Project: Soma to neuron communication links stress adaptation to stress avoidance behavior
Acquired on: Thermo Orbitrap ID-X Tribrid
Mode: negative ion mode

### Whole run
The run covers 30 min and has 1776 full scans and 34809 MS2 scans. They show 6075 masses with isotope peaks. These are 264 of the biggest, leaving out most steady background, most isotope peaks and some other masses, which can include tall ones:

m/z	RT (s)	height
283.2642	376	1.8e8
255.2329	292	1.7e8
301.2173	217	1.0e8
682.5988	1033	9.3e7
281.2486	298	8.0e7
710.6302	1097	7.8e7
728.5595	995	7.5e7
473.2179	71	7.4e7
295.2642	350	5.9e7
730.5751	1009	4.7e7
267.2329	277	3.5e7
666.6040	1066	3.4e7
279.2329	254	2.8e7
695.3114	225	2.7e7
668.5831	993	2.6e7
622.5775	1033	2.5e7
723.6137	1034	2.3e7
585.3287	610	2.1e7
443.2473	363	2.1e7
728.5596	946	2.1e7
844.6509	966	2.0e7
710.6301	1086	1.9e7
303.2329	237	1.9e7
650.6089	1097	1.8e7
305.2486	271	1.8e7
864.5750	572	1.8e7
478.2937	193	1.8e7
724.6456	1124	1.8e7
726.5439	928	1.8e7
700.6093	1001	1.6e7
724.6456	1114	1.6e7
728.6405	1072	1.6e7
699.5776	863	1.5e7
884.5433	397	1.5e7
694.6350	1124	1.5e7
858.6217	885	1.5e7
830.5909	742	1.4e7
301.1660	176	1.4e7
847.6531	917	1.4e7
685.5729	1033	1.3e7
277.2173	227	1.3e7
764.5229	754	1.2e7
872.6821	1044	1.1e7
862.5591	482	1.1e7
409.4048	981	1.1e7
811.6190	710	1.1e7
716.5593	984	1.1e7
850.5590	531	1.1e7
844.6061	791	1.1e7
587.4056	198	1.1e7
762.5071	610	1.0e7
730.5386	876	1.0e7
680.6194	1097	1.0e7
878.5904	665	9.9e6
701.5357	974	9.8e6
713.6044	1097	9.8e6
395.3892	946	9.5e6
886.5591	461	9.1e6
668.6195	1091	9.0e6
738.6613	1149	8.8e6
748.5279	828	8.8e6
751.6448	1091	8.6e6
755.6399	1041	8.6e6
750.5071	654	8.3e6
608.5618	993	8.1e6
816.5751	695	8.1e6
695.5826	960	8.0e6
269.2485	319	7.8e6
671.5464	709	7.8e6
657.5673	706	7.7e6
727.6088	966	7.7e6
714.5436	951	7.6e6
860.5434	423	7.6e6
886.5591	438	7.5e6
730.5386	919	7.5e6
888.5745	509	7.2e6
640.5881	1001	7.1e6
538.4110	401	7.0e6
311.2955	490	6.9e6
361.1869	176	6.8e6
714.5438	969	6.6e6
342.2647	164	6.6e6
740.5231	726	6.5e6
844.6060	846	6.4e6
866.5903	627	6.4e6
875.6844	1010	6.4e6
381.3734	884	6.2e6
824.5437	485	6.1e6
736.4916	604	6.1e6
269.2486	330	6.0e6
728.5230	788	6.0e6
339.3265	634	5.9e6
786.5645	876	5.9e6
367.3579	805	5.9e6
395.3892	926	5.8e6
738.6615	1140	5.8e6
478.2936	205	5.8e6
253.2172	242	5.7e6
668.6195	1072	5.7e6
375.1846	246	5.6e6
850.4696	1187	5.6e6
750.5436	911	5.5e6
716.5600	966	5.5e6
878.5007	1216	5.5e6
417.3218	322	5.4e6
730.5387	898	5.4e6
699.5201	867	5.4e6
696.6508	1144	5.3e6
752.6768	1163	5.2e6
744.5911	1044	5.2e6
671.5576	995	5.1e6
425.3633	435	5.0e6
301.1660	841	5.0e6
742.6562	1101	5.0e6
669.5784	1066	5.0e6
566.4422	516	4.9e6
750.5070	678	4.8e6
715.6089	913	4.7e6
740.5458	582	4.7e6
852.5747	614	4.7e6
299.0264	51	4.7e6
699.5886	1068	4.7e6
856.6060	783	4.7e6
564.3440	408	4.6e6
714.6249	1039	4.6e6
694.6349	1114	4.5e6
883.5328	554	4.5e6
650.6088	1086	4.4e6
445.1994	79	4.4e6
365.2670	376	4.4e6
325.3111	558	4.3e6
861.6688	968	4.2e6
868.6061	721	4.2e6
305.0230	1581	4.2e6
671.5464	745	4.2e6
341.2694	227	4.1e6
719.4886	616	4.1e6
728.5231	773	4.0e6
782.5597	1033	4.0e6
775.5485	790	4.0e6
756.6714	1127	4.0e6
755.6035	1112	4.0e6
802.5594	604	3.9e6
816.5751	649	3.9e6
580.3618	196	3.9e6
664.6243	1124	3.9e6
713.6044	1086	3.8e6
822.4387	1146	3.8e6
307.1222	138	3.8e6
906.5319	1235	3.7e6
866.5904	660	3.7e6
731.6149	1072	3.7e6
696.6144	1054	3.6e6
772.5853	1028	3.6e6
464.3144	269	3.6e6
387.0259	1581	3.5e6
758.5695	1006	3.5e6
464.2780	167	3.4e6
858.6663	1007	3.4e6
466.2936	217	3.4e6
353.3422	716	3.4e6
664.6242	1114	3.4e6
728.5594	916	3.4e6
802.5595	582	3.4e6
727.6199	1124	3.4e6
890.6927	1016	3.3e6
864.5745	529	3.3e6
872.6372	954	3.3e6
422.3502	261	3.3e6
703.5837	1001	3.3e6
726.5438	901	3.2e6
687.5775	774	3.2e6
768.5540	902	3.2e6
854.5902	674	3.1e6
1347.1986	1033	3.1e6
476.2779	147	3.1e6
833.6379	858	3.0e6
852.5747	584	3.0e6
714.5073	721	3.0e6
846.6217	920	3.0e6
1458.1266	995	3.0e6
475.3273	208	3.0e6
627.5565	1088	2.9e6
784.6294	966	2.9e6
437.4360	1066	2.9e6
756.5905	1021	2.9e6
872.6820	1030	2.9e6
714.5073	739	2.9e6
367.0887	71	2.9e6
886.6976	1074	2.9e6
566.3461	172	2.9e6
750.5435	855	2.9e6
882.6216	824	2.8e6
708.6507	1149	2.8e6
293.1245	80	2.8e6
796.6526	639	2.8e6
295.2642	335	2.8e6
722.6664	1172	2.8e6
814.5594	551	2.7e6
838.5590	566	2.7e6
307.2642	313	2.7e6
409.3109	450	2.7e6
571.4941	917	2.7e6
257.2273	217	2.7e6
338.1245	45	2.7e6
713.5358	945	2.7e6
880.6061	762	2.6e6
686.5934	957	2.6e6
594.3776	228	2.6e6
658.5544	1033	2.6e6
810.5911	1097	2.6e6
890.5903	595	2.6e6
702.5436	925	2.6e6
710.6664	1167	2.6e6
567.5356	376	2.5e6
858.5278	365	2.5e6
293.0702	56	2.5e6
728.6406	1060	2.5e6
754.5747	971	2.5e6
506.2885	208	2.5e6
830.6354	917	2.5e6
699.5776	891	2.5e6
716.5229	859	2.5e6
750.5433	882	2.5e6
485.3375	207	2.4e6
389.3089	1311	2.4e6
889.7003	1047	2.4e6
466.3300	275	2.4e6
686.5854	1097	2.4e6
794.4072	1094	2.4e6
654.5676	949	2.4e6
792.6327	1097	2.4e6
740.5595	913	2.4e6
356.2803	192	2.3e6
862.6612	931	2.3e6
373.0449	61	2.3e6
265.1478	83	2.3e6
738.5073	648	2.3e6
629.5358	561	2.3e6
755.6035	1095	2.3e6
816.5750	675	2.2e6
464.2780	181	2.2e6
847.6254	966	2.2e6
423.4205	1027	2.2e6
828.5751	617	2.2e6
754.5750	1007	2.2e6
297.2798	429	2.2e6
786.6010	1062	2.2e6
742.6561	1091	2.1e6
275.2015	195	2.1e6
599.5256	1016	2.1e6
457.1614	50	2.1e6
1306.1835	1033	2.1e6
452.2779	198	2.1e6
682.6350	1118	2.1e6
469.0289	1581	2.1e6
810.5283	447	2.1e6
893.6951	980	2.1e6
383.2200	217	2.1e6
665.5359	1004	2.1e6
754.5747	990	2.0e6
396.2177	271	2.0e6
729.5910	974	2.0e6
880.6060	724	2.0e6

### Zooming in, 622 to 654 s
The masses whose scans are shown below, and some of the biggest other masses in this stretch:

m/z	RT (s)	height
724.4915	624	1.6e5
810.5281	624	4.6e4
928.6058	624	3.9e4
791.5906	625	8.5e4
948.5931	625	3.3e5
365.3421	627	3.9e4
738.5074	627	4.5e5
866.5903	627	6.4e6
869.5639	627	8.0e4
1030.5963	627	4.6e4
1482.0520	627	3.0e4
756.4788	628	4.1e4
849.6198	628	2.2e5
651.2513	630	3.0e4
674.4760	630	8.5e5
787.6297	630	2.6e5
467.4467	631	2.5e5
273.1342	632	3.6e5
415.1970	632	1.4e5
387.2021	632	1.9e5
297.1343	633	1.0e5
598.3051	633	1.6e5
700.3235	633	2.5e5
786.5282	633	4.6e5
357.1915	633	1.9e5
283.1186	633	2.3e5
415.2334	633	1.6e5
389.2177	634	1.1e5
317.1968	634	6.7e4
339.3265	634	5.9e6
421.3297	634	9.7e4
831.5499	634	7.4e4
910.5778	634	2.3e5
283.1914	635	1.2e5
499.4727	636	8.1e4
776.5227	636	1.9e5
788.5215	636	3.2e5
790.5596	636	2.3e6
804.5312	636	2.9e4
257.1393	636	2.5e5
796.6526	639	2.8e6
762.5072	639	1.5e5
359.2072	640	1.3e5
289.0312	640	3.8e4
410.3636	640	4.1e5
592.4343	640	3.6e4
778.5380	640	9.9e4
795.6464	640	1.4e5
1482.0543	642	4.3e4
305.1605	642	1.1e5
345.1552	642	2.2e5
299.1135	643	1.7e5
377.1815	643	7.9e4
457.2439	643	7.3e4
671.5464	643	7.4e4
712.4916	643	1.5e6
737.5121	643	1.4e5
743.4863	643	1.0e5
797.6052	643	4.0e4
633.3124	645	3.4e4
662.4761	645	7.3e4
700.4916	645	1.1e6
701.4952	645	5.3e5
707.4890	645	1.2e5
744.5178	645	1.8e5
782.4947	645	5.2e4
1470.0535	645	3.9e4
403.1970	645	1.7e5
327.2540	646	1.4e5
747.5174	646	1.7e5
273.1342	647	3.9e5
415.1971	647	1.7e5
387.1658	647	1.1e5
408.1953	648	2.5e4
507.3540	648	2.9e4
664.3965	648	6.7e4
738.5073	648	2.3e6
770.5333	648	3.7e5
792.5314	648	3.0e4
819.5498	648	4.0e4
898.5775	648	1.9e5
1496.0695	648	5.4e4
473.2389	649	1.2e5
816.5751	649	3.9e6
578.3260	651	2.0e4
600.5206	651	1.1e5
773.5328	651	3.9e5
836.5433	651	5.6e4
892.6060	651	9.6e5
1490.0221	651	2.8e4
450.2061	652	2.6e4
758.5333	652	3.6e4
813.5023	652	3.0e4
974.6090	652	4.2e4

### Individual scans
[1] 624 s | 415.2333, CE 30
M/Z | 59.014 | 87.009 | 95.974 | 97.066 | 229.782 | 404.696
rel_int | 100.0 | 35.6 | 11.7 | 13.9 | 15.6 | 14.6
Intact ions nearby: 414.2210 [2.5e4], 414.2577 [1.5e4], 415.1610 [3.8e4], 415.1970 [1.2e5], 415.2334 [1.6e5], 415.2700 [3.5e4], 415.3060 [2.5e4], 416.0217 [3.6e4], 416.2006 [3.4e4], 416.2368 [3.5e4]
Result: Ion formula C21H35O8-; adduct and structure open.
Peak assignments:
- 59.014 C2H3O2-
- 87.009 C3H3O3-
- 97.066 C6H9O-

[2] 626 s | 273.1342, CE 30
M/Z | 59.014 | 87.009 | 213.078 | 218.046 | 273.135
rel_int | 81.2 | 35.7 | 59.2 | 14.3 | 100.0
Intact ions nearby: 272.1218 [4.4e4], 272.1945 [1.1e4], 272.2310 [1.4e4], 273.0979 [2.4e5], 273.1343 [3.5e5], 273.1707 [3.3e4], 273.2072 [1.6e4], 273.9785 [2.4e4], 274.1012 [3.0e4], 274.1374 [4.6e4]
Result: Ion formula C13H21O6-; adduct and structure open.
Peak assignments:
- 59.014 C2H3O2-
- 87.009 C3H3O3-
- 213.078 C10H13O5- (C3H8O lost)
- 273.135 C13H21O6- precursor

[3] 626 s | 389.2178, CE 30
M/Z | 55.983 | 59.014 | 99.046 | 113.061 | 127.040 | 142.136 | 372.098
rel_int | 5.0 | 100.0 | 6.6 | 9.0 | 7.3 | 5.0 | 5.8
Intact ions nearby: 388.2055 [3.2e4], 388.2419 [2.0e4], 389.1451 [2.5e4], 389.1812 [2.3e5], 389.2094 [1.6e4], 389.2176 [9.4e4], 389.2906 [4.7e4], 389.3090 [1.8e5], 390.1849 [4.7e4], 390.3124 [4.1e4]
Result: Ion formula C19H33O8-; adduct and structure open.
Peak assignments:
- 59.014 C2H3O2-
- 99.046 C5H7O2-
- 113.061 C6H9O2-
- 127.040 C6H7O3-

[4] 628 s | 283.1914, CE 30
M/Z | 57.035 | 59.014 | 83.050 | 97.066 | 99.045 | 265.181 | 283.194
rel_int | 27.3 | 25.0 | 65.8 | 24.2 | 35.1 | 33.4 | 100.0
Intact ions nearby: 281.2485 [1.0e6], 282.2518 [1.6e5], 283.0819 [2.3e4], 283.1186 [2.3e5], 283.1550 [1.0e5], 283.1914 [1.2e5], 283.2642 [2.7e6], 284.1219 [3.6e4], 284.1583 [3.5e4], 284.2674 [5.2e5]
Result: Ion formula C16H27O4-; adduct and structure open.
Peak assignments:
- 57.035 C3H5O-
- 59.014 C2H3O2-
- 83.050 C5H7O-
- 97.066 C6H9O-
- 99.045 C5H7O2-
- 265.181 C16H25O3- (H2O lost)
- 283.194 C16H27O4- precursor

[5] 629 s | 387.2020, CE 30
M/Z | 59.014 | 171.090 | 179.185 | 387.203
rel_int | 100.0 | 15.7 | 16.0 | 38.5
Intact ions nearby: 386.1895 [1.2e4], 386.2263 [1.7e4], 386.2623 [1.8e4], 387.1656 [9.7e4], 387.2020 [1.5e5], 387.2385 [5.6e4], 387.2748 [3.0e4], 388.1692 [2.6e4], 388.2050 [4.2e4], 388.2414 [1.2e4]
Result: Tentative composition C19H31O8-. The spectrum may be mixed.
Peak assignments:
- 59.014 C2H3O2-
- 387.203 C19H31O8- precursor

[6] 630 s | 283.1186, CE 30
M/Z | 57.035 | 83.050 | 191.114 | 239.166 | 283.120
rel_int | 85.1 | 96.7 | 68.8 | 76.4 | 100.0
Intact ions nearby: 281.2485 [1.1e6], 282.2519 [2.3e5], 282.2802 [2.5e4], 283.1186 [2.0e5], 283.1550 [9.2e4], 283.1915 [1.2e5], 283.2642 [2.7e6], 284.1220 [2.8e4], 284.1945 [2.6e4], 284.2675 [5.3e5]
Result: Tentative composition C14H19O6-. The spectrum may be mixed.
Peak assignments:
- 57.035 C3H5O-
- 83.050 C5H7O-
- 283.120 C14H19O6- precursor
Structure candidates for C14H20O6 [M-H]-, most likely first:
- 1,2-bis(oxiran-2-ylmethyl)cyclohexane-1,4-dicarboxylic acid, O=C(O)C1CCC(CC2CO2)(C(=O)O)C(CC2CO2)C1 (0.18)
- not listed (0.82)

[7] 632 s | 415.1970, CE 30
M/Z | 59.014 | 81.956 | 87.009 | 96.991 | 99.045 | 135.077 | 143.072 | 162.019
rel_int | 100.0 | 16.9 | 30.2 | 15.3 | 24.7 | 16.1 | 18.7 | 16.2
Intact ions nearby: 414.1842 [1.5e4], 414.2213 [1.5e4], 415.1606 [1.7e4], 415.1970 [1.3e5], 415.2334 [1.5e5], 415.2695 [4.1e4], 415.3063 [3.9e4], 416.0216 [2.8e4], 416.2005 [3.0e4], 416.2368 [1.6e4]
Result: Tentative composition C20H31O9-. The spectrum may be mixed.
Peak assignments:
- 59.014 C2H3O2-
- 87.009 C3H3O3-
- 99.045 C5H7O2-
- 143.072 C7H11O3-

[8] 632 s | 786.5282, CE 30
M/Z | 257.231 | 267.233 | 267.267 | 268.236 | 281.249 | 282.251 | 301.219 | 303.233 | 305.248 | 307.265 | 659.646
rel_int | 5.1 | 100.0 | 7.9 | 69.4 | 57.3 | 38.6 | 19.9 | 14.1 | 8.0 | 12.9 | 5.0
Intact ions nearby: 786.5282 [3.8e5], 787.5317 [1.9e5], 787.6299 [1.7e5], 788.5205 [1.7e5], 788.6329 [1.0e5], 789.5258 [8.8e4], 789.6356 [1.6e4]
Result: Tentative composition C42H77NO10P-.
Peak assignments:
- 267.233 C17H31O2-
- 281.249 C18H33O2-
- 303.233 C20H31O2-
- 305.248 C20H33O2-

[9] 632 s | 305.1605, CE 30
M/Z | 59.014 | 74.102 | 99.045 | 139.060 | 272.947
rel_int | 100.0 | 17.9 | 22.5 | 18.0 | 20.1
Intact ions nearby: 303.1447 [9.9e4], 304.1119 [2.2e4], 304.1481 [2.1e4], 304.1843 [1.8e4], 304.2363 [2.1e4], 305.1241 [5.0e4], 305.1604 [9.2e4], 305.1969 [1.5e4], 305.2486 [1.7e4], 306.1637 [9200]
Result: Tentative composition C14H25O7-.
Peak assignments:
- 59.014 C2H3O2-
- 99.045 C5H7O2-

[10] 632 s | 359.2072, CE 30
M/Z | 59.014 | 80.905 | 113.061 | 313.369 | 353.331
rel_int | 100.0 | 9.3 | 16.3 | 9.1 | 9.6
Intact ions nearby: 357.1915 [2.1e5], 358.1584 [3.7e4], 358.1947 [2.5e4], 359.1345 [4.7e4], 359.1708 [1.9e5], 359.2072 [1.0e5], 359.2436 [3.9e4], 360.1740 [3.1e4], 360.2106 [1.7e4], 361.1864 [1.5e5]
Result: Tentative composition C18H31O7-. The spectrum may be mixed.
Peak assignments:
- 59.014 C2H3O2-
- 113.061 C6H9O2-

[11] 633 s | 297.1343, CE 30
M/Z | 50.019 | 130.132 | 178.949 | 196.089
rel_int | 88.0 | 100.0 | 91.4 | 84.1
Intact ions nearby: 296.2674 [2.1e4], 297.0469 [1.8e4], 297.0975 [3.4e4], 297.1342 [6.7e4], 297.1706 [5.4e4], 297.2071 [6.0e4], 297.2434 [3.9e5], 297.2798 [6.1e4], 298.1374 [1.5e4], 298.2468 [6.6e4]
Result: Tentative composition C15H21O6-. A better scan would help confirm this. The spectrum may be mixed.

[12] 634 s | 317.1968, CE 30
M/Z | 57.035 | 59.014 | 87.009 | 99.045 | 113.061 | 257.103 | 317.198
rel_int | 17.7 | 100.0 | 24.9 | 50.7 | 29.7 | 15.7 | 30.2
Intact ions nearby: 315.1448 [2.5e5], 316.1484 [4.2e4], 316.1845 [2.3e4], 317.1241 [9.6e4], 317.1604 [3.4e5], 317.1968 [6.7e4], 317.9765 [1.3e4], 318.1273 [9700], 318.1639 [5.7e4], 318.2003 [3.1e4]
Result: No formula scored well. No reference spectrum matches. The spectrum may be mixed.

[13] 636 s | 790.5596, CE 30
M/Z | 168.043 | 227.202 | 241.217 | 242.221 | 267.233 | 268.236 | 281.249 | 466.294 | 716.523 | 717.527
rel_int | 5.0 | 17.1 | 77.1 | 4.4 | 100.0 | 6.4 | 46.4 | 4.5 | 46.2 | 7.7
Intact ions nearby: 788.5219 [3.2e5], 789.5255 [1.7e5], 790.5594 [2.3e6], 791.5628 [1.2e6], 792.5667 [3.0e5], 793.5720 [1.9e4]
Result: PC 15:0_17:1, C40H78NO8P, [M+CH3COO]-; phosphatidylcholine by its class-specific fragments.
Peak assignments:
- 168.043 C4H11NO4P-
- 227.202 C14H27O2-
- 241.217 C15H29O2-
- 267.233 C17H31O2-
- 281.249 C18H33O2-
- 466.294 C22H45NO7P-
- 716.523 C39H75NO8P- (C3H6O2 lost)

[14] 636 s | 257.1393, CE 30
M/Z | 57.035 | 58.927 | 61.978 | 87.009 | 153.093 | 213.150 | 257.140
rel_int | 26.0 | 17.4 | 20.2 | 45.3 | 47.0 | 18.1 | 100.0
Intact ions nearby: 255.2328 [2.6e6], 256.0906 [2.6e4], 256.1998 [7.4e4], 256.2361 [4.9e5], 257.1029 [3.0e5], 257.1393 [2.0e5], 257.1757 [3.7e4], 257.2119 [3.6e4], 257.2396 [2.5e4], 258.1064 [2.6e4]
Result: Ion formula C13H21O5-; adduct and structure open.
Peak assignments:
- 57.035 C3H5O-
- 87.009 C3H3O3-
- 153.093 C9H13O2-
- 213.150 C12H21O3- (CO2 lost)
- 257.140 C13H21O5- precursor

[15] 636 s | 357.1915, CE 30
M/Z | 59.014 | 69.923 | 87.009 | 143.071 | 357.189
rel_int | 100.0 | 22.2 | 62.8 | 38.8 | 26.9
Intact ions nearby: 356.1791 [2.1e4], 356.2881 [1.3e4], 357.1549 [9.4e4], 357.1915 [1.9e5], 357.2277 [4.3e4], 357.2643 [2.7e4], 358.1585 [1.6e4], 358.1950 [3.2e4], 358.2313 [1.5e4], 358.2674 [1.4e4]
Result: Ion formula C18H29O7-; adduct and structure open.
Peak assignments:
- 59.014 C2H3O2-
- 87.009 C3H3O3-
- 143.071 C7H11O3-
- 357.189 C18H29O7- precursor

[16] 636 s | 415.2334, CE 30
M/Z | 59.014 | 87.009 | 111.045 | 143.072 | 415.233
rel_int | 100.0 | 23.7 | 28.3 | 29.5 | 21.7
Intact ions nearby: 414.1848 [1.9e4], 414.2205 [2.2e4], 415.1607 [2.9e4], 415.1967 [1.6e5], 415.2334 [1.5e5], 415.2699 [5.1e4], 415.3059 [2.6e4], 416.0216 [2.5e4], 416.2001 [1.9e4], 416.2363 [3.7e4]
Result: Ion formula C21H35O8-; adduct and structure open.
Peak assignments:
- 59.014 C2H3O2-
- 87.009 C3H3O3-
- 111.045 C6H7O2-
- 143.072 C7H11O3-
- 415.233 C21H35O8- precursor

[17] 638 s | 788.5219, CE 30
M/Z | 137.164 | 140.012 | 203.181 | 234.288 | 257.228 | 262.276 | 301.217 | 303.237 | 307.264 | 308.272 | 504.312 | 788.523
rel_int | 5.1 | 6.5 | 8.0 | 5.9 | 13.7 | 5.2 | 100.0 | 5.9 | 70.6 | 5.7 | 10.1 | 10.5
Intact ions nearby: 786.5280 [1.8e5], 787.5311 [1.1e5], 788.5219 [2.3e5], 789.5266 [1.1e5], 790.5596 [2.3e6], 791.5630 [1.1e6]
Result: The fragments point to phosphatidylethanolamine: PE 20:2_20:5, C45H76NO8P, [M-H]-.
Peak assignments:
- 140.012 C2H7NO4P-
- 203.181 C15H23-
- 257.228 C19H29-
- 301.217 C20H29O2-
- 307.264 C20H35O2-
- 788.523 C45H75NO8P- precursor

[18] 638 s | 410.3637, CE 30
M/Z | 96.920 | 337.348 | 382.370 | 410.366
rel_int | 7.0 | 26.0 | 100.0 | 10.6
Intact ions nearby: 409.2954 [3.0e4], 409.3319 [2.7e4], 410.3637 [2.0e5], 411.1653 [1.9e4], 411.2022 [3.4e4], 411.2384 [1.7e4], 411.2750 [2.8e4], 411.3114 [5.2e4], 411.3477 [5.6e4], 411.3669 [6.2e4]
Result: Ion formula C25H48NO3-; adduct and structure open. Class: Fatty Acyls.
Peak assignments:
- 337.348 C23H45O- (C2H3NO2 lost)
- 382.370 C24H48NO2- (CO lost)
- 410.366 C25H48NO3- precursor

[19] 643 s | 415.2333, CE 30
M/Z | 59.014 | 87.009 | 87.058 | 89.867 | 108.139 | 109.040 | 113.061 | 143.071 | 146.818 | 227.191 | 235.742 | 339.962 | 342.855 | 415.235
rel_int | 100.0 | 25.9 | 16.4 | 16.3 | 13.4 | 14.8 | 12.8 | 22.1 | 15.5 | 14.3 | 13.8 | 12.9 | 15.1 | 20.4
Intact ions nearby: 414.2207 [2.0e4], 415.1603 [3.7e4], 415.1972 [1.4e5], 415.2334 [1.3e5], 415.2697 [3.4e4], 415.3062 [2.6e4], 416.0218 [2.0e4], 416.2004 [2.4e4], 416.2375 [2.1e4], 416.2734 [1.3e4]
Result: Ion formula C21H35O8-; adduct and structure open. A better scan would help confirm this. The spectrum may be mixed.
Peak assignments:
- 59.014 C2H3O2-
- 87.009 C3H3O3-
- 113.061 C6H9O2-
- 143.071 C7H11O3-
- 415.235 C21H35O8- precursor

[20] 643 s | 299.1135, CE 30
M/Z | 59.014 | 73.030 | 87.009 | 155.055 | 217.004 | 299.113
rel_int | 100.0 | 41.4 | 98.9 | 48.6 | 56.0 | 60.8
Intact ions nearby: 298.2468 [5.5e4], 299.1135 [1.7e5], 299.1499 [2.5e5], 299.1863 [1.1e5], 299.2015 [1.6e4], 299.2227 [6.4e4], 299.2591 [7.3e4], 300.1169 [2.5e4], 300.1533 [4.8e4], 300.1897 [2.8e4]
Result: Tentative composition C14H19O7-. The spectrum may be mixed.
Peak assignments:
- 59.014 C2H3O2-
- 73.030 C3H5O2-
- 87.009 C3H3O3-
- 299.113 C14H19O7- precursor

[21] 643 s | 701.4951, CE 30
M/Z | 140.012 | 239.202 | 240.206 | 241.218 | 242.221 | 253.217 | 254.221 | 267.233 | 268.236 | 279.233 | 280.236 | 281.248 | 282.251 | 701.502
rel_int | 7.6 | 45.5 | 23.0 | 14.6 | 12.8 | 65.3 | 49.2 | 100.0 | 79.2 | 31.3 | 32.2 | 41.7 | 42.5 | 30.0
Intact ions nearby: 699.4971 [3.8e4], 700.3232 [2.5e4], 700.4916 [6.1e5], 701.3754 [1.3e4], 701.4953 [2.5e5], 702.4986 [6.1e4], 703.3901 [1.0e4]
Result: Tentative composition C38H71NO8P-.

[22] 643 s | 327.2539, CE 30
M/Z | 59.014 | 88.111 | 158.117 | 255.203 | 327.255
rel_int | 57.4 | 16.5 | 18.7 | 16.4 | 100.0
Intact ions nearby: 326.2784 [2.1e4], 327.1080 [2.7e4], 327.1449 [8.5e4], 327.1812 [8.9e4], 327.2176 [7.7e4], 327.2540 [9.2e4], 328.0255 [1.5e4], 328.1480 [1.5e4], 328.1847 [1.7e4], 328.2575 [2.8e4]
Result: Tentative composition C19H35O4-. The spectrum may be mixed.
Peak assignments:
- 59.014 C2H3O2-
- 327.255 C19H35O4- precursor

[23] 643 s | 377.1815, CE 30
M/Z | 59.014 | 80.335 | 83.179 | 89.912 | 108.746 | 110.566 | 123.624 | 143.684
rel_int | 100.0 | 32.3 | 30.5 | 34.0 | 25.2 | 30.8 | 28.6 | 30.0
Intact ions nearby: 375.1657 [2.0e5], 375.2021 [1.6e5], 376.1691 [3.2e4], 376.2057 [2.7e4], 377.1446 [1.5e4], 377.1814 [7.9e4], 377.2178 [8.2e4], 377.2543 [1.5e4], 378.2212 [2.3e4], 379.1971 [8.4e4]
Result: Ion formula C17H29O9-; adduct and structure open. A better scan would help confirm this. Some main peaks are unassigned, so the spectrum may be mixed. The spectrum may be mixed.

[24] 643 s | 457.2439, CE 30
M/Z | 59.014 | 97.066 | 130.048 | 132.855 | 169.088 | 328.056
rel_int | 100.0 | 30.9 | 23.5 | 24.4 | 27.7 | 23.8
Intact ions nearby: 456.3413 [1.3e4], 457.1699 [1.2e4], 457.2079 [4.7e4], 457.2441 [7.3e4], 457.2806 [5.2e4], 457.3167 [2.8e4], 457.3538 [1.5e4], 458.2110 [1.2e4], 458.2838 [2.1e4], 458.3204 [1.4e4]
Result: Tentative composition C23H37O9-. A better scan would help confirm this. The spectrum may be mixed.
Peak assignments:
- 59.014 C2H3O2-
- 97.066 C6H9O-
- 169.088 C9H13O3-

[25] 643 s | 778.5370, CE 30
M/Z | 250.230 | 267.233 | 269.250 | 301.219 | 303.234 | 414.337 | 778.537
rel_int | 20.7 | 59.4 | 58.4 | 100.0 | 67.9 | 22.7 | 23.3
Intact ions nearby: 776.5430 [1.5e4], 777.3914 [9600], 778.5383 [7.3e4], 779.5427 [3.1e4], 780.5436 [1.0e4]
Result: Ion formula C44H77NO8P-; adduct and structure open. Class: Glycerophospholipids.
Peak assignments:
- 267.233 C17H31O2-
- 269.250 C17H33O2-
- 303.234 C20H31O2-
- 414.337 C27H44NO2-
- 778.537 C44H77NO8P- precursor

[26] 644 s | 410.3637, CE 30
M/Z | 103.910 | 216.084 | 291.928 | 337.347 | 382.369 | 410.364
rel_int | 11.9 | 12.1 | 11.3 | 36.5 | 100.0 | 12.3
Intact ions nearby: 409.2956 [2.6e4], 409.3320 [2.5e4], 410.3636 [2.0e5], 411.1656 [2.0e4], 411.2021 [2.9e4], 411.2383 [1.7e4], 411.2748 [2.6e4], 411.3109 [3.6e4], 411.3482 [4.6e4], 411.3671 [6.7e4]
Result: Ion formula C25H48NO3-; adduct and structure open.
Peak assignments:
- 337.347 C23H45O- (C2H3NO2 lost)
- 382.369 C24H48NO2- (CO lost)
- 410.364 C25H48NO3- precursor

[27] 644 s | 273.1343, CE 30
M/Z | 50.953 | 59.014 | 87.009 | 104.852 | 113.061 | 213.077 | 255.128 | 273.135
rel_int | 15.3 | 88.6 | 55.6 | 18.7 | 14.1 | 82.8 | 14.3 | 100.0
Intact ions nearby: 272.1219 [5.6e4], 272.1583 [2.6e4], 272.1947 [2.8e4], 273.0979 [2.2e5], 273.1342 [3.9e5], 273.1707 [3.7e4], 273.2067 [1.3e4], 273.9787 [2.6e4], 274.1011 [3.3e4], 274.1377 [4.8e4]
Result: Ion formula C13H21O6-; adduct and structure open.
Peak assignments:
- 59.014 C2H3O2-
- 87.009 C3H3O3-
- 113.061 C6H9O2-
- 213.077 C10H13O5- (C3H8O lost)
- 273.135 C13H21O6- precursor

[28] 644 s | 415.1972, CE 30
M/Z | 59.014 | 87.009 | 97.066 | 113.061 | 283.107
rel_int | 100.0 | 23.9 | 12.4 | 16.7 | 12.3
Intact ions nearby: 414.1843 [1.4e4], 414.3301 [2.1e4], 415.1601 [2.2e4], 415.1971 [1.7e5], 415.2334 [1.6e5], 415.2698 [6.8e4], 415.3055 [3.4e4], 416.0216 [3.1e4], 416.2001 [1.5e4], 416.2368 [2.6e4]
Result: Ion formula C20H31O9-; adduct and structure open.
Peak assignments:
- 59.014 C2H3O2-
- 87.009 C3H3O3-
- 97.066 C6H9O-
- 113.061 C6H9O2-

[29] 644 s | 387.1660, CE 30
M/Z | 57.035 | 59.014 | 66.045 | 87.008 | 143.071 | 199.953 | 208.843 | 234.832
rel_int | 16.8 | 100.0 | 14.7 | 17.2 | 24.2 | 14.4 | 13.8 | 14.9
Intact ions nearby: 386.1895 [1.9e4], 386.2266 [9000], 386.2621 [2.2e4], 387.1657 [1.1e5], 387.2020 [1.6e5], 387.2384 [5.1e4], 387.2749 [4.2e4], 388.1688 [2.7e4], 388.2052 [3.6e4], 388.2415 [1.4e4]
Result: Ion formula C18H27O9-; adduct and structure open.
Peak assignments:
- 57.035 C3H5O-
- 59.014 C2H3O2-
- 87.008 C3H3O3-
- 143.071 C7H11O3-

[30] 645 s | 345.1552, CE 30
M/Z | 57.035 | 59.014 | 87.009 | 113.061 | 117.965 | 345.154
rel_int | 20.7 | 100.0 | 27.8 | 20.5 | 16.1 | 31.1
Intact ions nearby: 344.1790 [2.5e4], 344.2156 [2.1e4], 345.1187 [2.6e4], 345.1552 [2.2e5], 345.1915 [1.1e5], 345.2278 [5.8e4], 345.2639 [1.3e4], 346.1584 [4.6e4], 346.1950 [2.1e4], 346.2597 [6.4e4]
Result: Ion formula C16H25O8-; adduct and structure open.
Peak assignments:
- 57.035 C3H5O-
- 59.014 C2H3O2-
- 87.009 C3H3O3-
- 113.061 C6H9O2-
- 345.154 C16H25O8- precursor

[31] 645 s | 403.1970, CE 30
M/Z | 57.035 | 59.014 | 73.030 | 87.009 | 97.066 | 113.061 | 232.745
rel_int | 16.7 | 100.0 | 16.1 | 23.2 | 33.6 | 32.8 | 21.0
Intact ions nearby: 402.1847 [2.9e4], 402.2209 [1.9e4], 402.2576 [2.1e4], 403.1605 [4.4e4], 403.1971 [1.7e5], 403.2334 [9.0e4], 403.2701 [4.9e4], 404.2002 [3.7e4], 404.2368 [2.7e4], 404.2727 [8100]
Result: Ion formula C19H31O9-; adduct and structure open.
Peak assignments:
- 57.035 C3H5O-
- 59.014 C2H3O2-
- 73.030 C3H5O2-
- 87.009 C3H3O3-
- 97.066 C6H9O-
- 113.061 C6H9O2-

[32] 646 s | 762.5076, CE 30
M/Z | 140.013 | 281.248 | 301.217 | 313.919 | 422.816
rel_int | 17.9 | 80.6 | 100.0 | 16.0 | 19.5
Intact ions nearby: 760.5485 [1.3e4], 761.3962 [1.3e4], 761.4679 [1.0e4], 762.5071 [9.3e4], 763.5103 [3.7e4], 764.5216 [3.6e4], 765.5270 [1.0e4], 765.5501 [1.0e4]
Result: Lipid: PE 18:1_20:5 (C43H74NO8P, [M-H]-).
Peak assignments:
- 140.013 C2H7NO4P-
- 281.248 C18H33O2-
- 301.217 C20H29O2-

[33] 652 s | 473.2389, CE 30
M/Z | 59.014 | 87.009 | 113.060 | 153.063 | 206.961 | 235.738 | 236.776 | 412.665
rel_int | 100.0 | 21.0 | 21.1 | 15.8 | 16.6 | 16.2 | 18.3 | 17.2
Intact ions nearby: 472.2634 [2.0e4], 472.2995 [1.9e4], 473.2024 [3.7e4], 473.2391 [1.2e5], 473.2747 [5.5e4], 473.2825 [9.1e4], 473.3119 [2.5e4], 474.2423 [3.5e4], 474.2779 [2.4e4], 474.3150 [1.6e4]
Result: Tentative composition C23H37O10-. This ion alone may not settle the call. The spectrum may be mixed.
Peak assignments:
- 59.014 C2H3O2-
- 87.009 C3H3O3-
- 113.060 C6H9O2-

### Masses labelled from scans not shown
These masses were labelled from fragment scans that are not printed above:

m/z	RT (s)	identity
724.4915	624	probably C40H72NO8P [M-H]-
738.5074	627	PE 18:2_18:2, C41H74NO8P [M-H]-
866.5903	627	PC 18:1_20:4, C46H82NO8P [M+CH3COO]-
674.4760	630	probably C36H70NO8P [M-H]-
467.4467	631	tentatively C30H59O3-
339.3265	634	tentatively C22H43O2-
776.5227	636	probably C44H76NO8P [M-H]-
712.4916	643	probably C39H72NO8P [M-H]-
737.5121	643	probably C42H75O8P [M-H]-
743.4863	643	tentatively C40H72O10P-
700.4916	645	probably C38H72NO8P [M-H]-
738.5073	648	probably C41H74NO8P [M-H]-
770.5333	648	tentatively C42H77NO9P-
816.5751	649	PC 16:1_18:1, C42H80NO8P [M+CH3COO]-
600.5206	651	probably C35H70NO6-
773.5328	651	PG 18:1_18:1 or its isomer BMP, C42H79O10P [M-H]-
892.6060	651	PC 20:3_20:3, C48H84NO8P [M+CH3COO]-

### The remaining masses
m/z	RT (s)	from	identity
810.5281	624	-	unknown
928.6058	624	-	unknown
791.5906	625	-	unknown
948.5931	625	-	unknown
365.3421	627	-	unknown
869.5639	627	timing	probably [M+NO3]- of the molecule that gives 866.5903 (PC 18:1_20:4)
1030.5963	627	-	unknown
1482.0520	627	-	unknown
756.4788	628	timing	probably [M-H+CH3COONa]- of the molecule that gives 674.4760 (C36H70NO8P)
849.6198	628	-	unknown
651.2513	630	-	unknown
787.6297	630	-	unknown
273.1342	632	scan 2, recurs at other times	C13H21O6- (perhaps background, or a peak's tail)
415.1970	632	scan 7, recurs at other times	tentatively C20H31O9- (the spectrum may be mixed) (perhaps background, or a peak's tail)
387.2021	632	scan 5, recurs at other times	tentatively C19H31O8- (the spectrum may be mixed) (perhaps background, or a peak's tail)
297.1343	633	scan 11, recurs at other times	tentatively C15H21O6- (the spectrum may be mixed) (perhaps background, or a peak's tail)
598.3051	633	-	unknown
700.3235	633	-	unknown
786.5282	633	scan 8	tentatively C42H77NO10P-
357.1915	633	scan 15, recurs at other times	C18H29O7- (perhaps background, or a peak's tail)
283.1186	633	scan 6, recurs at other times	tentatively C14H19O6- (the spectrum may be mixed) (perhaps background, or a peak's tail)
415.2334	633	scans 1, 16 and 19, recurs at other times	C21H35O8- (perhaps background, or a peak's tail)
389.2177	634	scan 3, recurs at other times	C19H33O8- (perhaps background, or a peak's tail)
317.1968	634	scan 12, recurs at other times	unknown (perhaps background, or a peak's tail)
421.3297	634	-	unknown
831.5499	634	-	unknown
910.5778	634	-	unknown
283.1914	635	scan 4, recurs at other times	C16H27O4- (perhaps background, or a peak's tail)
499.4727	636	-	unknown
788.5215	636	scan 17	PE 20:2_20:5, C45H76NO8P [M-H]-
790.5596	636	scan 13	PC 15:0_17:1, C40H78NO8P [M+CH3COO]-
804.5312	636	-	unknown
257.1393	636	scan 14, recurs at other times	C13H21O5- (perhaps background, or a peak's tail)
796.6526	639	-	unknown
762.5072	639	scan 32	PE 18:1_20:5, C43H74NO8P [M-H]-
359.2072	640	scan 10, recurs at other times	tentatively C18H31O7- (the spectrum may be mixed) (perhaps background, or a peak's tail)
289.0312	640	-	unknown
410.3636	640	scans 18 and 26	C25H48NO3-
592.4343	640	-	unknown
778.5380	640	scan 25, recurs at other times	C44H77NO8P- (perhaps background, or a peak's tail)
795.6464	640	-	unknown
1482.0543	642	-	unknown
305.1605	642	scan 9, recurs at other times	tentatively C14H25O7- (perhaps background, or a peak's tail)
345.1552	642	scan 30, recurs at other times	C16H25O8- (perhaps background, or a peak's tail)
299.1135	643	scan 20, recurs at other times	tentatively C14H19O7- (the spectrum may be mixed) (perhaps background, or a peak's tail)
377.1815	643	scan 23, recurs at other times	probably C17H29O9- (the spectrum may be mixed) (perhaps background, or a peak's tail)
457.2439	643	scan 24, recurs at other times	tentatively C23H37O9- (the spectrum may be mixed) (perhaps background, or a peak's tail)
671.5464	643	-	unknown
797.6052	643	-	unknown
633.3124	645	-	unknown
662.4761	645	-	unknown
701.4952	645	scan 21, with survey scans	probably an isotope peak of 700.4916
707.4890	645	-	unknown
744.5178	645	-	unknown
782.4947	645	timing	probably [M-H+CH3COONa]- of the molecule that gives 700.4916 (C38H72NO8P)
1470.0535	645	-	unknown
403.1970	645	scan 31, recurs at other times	C19H31O9- (perhaps background, or a peak's tail)
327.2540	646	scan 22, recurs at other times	tentatively C19H35O4- (the spectrum may be mixed) (perhaps background, or a peak's tail)
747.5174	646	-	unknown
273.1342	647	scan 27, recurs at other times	C13H21O6- (perhaps background, or a peak's tail)
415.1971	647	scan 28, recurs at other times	C20H31O9- (perhaps background, or a peak's tail)
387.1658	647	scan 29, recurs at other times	C18H27O9- (perhaps background, or a peak's tail)
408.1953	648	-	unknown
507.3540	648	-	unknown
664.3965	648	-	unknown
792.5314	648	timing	probably [M+Cl]- of the molecule that gives 816.5751 (PC 16:1_18:1)
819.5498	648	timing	probably [M+NO3]- of the molecule that gives 816.5751 (PC 16:1_18:1)
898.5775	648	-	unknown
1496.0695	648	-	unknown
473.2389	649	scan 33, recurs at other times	tentatively C23H37O10- (the spectrum may be mixed) (perhaps background, or a peak's tail)
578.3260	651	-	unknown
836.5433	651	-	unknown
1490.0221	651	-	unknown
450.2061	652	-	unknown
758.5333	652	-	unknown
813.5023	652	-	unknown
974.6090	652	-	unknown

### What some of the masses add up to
- At 627 s, 2 masses probably come from one molecule, PC 18:1_20:4 (C46H82NO8P): 866.5903 [M+CH3COO]- and 869.5639 [M+NO3]-.
- At 630 s, 2 masses probably come from one molecule, C36H70NO8P: 674.4760 [M-H]- and 756.4788 [M-H+CH3COONa]-.
- At 645 s, 2 masses probably come from one molecule, C38H72NO8P: 700.4916 [M-H]- and 782.4947 [M-H+CH3COONa]-.
- At 649 s, 3 masses probably come from one molecule, PC 16:1_18:1 (C42H80NO8P): 816.5751 [M+CH3COO]-, 792.5314 [M+Cl]- and 819.5498 [M+NO3]-.